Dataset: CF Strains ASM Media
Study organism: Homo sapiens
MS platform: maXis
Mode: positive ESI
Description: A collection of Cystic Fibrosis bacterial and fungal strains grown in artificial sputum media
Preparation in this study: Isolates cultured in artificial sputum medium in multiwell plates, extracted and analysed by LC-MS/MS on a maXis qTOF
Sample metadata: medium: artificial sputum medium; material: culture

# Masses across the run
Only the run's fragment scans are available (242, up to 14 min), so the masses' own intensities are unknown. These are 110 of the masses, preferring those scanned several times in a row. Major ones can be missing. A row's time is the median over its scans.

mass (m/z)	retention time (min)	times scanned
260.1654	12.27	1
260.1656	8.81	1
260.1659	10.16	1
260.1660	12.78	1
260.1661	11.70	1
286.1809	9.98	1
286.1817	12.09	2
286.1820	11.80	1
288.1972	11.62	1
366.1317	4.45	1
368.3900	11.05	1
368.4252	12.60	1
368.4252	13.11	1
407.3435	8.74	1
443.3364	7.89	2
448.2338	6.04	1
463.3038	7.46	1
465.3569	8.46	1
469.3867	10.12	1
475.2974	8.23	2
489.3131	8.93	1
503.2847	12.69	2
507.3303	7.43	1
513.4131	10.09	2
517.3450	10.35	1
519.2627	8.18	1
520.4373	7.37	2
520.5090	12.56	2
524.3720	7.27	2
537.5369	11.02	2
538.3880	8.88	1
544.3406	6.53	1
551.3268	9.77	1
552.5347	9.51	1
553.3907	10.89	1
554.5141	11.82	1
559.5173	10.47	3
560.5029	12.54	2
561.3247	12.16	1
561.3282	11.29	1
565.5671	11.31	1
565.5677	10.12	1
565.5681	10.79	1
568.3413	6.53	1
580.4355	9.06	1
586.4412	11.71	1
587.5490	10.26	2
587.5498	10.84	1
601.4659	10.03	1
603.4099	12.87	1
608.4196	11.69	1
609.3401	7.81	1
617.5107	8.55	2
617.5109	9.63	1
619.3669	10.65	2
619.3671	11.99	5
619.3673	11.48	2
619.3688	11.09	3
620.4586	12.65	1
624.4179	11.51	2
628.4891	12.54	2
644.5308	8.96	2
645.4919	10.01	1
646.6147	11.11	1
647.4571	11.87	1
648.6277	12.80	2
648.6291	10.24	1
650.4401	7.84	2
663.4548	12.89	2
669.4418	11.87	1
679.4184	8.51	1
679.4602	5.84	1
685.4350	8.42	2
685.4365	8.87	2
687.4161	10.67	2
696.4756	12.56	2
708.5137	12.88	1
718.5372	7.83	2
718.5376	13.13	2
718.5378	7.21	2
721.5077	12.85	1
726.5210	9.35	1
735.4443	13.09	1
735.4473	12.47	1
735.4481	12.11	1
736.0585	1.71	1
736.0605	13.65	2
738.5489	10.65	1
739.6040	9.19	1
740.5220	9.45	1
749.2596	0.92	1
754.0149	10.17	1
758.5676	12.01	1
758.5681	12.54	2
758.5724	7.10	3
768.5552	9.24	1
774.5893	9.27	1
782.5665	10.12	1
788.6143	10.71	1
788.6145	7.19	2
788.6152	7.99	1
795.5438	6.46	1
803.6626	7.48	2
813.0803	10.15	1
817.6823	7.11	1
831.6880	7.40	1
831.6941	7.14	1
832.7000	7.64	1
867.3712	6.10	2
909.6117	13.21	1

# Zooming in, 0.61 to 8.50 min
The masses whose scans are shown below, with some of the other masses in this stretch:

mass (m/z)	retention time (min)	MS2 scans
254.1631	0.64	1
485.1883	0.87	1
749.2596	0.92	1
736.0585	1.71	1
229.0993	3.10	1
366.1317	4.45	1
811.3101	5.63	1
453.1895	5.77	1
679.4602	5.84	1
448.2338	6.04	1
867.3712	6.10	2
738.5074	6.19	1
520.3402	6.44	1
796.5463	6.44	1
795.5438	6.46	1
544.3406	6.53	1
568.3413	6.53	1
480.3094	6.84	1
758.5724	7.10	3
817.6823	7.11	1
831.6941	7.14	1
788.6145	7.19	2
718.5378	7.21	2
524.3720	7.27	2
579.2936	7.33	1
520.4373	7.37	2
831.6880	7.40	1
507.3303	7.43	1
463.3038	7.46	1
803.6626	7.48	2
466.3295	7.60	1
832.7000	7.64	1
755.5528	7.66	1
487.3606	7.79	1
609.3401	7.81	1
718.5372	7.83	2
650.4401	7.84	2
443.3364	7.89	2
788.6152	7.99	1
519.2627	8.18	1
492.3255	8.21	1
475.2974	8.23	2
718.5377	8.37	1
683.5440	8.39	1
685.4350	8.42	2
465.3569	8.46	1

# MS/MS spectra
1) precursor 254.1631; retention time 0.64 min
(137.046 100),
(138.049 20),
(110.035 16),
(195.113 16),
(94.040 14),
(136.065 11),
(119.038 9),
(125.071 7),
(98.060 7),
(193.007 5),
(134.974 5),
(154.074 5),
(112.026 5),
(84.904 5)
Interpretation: Best ion formula, uncertain: C11H20N5O2+. This scan alone may not settle the call.
Annotated peaks:
  m/z 94.040 C4H4N3+ loss of C7H16N2O2
  m/z 98.060 C5H8NO+ loss of C6H12N4O
  m/z 110.035 C4H4N3O+ loss of C7H16N2O
  m/z 125.071 C6H9N2O+ loss of C5H11N3O
  m/z 137.046 C5H5N4O+ loss of C6H15NO
  m/z 195.113 C10H15N2O2+ loss of CH5N3
Structure candidates for C11H19N5O2 [M+H]+, most likely first:
  Verpacamide A, NC(N)=NCCCC1NC(=O)C2CCCN2C1=O 0.35
  none of these 0.65

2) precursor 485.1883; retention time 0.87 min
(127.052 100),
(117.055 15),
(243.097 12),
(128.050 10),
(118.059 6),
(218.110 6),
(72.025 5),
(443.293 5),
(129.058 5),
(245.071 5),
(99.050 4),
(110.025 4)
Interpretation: Best ion formula, uncertain: C20H29N4O10+. This scan alone may not settle the call.
Annotated peaks:
  m/z 117.055 C5H9O3+
  m/z 127.052 C5H7N2O2+
  m/z 128.050 C9H6N+
  m/z 243.097 C10H15N2O5+
  m/z 245.071 C16H9N2O+

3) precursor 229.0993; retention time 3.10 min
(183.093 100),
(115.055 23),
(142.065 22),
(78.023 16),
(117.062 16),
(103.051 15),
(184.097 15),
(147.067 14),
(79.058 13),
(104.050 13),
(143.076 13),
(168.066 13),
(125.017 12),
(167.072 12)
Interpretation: Ion formula C13H13N2O2+; adduct and structure open. This scan alone may not settle the call.

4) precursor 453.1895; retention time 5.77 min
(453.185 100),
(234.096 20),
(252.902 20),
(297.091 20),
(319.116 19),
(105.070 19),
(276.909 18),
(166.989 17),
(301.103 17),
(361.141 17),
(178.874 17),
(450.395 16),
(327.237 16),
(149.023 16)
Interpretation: Best ion formula, uncertain: C24H30NaO7+. Another ion of the same compound would help confirm this.

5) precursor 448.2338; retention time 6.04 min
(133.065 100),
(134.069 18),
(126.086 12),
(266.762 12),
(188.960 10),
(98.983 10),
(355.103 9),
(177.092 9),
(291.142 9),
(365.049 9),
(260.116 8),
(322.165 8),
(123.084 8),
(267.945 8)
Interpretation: Best ion formula, uncertain: C24H34NO7+.
Annotated peaks:
  m/z 133.065 C9H9O+
  m/z 177.092 C11H13O2+
  m/z 291.142 C13H23O7+ loss of C11H11N
  m/z 322.165 C17H24NO5+ loss of C7H10O2

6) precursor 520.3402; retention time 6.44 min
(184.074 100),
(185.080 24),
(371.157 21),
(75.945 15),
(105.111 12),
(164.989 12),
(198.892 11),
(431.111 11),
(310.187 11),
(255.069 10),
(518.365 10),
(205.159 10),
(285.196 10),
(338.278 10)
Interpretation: Tentatively the lipid LPC 18:2 (C26H50NO7P, [M+H]+).

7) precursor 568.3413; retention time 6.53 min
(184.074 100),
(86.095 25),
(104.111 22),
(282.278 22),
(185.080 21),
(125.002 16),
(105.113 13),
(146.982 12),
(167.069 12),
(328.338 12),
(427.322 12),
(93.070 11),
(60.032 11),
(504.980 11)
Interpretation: Best ion formula, uncertain: C30H51NO7P+. Class: Glycerophospholipids.
Annotated peaks:
  m/z 93.070 C7H9+
  m/z 167.069 C9H11O3+
  m/z 184.074 C5H15NO4P+
  m/z 185.080 C9H13O4+
  m/z 282.278 C18H36NO+
  m/z 427.322 C28H43O3+ loss of C2H8NO4P

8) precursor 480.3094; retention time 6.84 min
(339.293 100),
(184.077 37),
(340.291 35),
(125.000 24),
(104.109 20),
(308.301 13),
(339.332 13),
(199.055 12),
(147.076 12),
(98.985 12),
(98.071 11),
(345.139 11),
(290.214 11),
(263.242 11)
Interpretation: Ion formula C23H47NO7P+; adduct and structure open. This scan alone may not settle the call.

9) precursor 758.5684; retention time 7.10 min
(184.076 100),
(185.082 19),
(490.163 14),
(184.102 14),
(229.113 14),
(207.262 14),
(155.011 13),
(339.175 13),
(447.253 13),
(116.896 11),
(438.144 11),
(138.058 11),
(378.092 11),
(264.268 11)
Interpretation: Likely formula C42H80NO8P ([M+H]+, ion C42H81NO8P+). Class: Glycerophospholipids.
Annotated peaks:
  m/z 155.011 C3H8O5P+
  m/z 184.076 C12H10NO+
  m/z 185.082 C9H13O4+
  m/z 264.268 C18H34N+
  m/z 447.253 C22H40O7P+

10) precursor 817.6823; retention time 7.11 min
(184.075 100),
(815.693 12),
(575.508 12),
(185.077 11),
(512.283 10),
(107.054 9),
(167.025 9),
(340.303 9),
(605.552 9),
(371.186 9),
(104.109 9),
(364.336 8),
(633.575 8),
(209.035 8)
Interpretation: Probably PC O-38:2, C46H90NO7P, as [M+NH4]+.
Annotated peaks:
  m/z 605.552 C39H73O4+

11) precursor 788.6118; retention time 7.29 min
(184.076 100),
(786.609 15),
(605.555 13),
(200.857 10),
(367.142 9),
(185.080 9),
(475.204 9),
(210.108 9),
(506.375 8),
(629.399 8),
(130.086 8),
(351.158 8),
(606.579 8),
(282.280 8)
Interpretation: Tentatively the lipid PC 36:1 (C44H86NO8P, [M+H]+).
Annotated peaks:
  m/z 130.086 C6H12NO2+
  m/z 184.076 C12H10NO+
  m/z 282.280 C18H36NO+

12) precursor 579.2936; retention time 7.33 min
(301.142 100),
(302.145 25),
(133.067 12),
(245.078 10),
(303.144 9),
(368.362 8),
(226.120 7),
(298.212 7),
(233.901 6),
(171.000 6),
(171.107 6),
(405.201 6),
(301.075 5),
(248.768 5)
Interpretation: Best ion formula, uncertain: C32H44NaO8+.
Annotated peaks:
  m/z 245.078 C12H14NaO4+
  m/z 405.201 C24H30NaO4+ loss of C8H14O4

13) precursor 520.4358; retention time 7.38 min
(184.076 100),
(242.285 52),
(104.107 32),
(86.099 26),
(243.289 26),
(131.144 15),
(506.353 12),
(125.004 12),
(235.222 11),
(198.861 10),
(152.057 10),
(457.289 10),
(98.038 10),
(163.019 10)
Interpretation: By mass alone: 131.144 C8H19O+, 104.107 C5H14NO+. Commonly read as 104.107 (choline), though other structures fit.

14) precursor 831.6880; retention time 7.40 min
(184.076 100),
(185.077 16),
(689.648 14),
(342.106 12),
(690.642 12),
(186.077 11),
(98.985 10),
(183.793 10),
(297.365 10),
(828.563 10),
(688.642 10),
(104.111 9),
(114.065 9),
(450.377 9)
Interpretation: Tentatively the lipid SM 42:1;O3 (C47H95N2O7P, [M+H]+). This scan alone may not settle the call.
Annotated peaks:
  m/z 98.985 H4O4P+
  m/z 184.076 C12H10NO+
  m/z 186.077 C8H12NO4+
  m/z 690.642 C44H84NO4+

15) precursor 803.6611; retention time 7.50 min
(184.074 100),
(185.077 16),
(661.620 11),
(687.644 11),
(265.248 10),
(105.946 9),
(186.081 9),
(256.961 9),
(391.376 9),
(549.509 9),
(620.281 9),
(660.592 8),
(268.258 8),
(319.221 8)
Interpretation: Best ion formula, uncertain: C45H92N2O7P+. This scan alone may not settle the call.
Annotated peaks:
  m/z 549.509 C31H70N2O3P+
  m/z 660.592 C42H78NO4+

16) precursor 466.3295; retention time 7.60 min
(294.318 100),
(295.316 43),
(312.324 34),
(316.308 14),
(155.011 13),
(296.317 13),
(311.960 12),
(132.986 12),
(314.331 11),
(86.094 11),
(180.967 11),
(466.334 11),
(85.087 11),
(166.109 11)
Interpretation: Ion formula C23H49NO6P+; adduct and structure open. This scan alone may not settle the call.

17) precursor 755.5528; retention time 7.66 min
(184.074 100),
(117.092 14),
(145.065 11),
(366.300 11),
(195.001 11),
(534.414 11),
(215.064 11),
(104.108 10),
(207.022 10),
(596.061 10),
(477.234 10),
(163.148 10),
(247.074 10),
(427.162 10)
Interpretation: By mass alone: 163.148 C12H19+, 104.108 C5H14NO+.

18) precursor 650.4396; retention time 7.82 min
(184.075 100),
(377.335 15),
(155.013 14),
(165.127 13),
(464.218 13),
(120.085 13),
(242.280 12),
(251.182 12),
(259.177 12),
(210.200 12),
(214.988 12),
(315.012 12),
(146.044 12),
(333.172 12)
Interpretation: Probably PC 25:1;O, C33H64NO9P, as [M+H]+.
Annotated peaks:
  m/z 146.044 C5H8NO4+
  m/z 165.127 C11H17O+
  m/z 333.172 C19H25O5+

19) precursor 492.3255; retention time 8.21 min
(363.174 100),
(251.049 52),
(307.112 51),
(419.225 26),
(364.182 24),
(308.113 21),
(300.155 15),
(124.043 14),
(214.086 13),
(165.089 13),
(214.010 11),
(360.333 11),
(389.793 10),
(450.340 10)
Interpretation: Best ion formula, uncertain: C28H47NO4P+. Another ion of the same compound would help confirm this.
Annotated peaks:
  m/z 307.112 C16H20O4P+ loss of C12H27N
  m/z 363.174 C20H28O4P+ loss of C8H19N

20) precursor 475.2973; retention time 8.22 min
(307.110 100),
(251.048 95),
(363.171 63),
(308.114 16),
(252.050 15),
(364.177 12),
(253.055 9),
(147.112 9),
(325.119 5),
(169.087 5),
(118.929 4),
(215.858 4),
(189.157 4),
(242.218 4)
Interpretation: [M+H]+ of C28H43O4P; best candidate, uncertain: bis(2,4-ditert-butylphenyl) hydrogen phosphate, CC(C)(C)c1ccc(OP(=O)(O)Oc2ccc(C(C)(C)C)cc2C(C)(C)C)c(C(C)(C)C)c1. Class: Organic phosphoric acids and derivatives.
Annotated peaks:
  m/z 307.110 C16H20O4P+ loss of C12H24
  m/z 363.171 C20H28O4P+ loss of C8H16
Structure candidates for C28H43O4P [M+H]+, most likely first:
  bis(2,4-ditert-butylphenyl) hydrogen phosphate, CC(C)(C)c1ccc(OP(=O)(O)Oc2ccc(C(C)(C)C)cc2C(C)(C)C)c(C(C)(C)C)c1 0.67
  none of these 0.33

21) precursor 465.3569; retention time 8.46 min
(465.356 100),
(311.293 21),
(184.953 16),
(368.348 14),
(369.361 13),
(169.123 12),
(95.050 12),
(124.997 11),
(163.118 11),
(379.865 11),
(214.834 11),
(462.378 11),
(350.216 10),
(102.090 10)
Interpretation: Best ion formula, uncertain: C28H49O5+.

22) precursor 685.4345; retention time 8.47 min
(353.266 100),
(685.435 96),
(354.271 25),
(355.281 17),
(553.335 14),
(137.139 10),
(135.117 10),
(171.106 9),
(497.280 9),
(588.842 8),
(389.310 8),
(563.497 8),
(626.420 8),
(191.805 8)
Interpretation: Best ion formula, uncertain: C42H63NaO4P+. Another ion of the same compound would help confirm this.

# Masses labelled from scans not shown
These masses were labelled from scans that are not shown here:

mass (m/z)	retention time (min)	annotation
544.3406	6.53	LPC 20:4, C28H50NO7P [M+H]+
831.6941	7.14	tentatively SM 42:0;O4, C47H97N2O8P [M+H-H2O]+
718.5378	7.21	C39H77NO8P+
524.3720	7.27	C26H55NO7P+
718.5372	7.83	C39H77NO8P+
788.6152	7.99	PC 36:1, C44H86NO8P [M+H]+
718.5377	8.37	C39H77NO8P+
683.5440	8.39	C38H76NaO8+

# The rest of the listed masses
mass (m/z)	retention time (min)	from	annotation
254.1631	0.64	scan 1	tentatively C11H20N5O2+
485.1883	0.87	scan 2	tentatively C20H29N4O10+
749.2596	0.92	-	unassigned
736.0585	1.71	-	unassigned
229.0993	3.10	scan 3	probably C13H13N2O2+
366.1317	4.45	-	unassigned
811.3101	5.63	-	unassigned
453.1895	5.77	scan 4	tentatively C24H30NaO7+
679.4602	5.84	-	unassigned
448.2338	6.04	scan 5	tentatively C24H34NO7+
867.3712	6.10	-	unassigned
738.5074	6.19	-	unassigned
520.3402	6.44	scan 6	tentatively LPC 18:2, C26H50NO7P [M+H]+
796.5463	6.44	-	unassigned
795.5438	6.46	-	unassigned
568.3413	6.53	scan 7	tentatively C30H51NO7P+
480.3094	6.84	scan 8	probably C23H47NO7P+
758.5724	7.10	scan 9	probably C42H80NO8P [M+H]+
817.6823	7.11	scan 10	likely PC O-38:2, C46H90NO7P [M+NH4]+
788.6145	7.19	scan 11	tentatively PC 36:1, C44H86NO8P [M+H]+
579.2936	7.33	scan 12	tentatively C32H44NaO8+
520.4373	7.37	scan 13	unassigned
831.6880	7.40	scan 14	tentatively SM 42:1;O3, C47H95N2O7P [M+H]+
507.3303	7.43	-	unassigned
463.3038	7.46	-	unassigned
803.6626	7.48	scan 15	tentatively C45H92N2O7P+
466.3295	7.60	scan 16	probably C23H49NO6P+
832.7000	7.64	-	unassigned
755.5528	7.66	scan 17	unassigned
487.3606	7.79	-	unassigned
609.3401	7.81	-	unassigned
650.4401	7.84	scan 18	likely PC 25:1;O, C33H64NO9P [M+H]+
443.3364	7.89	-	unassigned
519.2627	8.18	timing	probably [M+2Na-H]+ of the molecule that gives 475.2974 (C28H43O4P), usually a lab contaminant
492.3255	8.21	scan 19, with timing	probably [M+NH4]+ of the molecule that gives 475.2974 (C28H43O4P), usually a lab contaminant
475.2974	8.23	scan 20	tentatively bis(2,4-ditert-butylphenyl) hydrogen phosphate, C28H43O4P [M+H]+, usually a lab contaminant
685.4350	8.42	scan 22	tentatively C42H63NaO4P+
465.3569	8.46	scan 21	tentatively C28H49O5+

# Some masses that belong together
- At 8.23 min, 3 masses probably come from one molecule, tentatively bis(2,4-ditert-butylphenyl) hydrogen phosphate (C28H43O4P), usually a lab contaminant: 475.2974 [M+H]+, 492.3255 [M+NH4]+ and 519.2627 [M+2Na-H]+.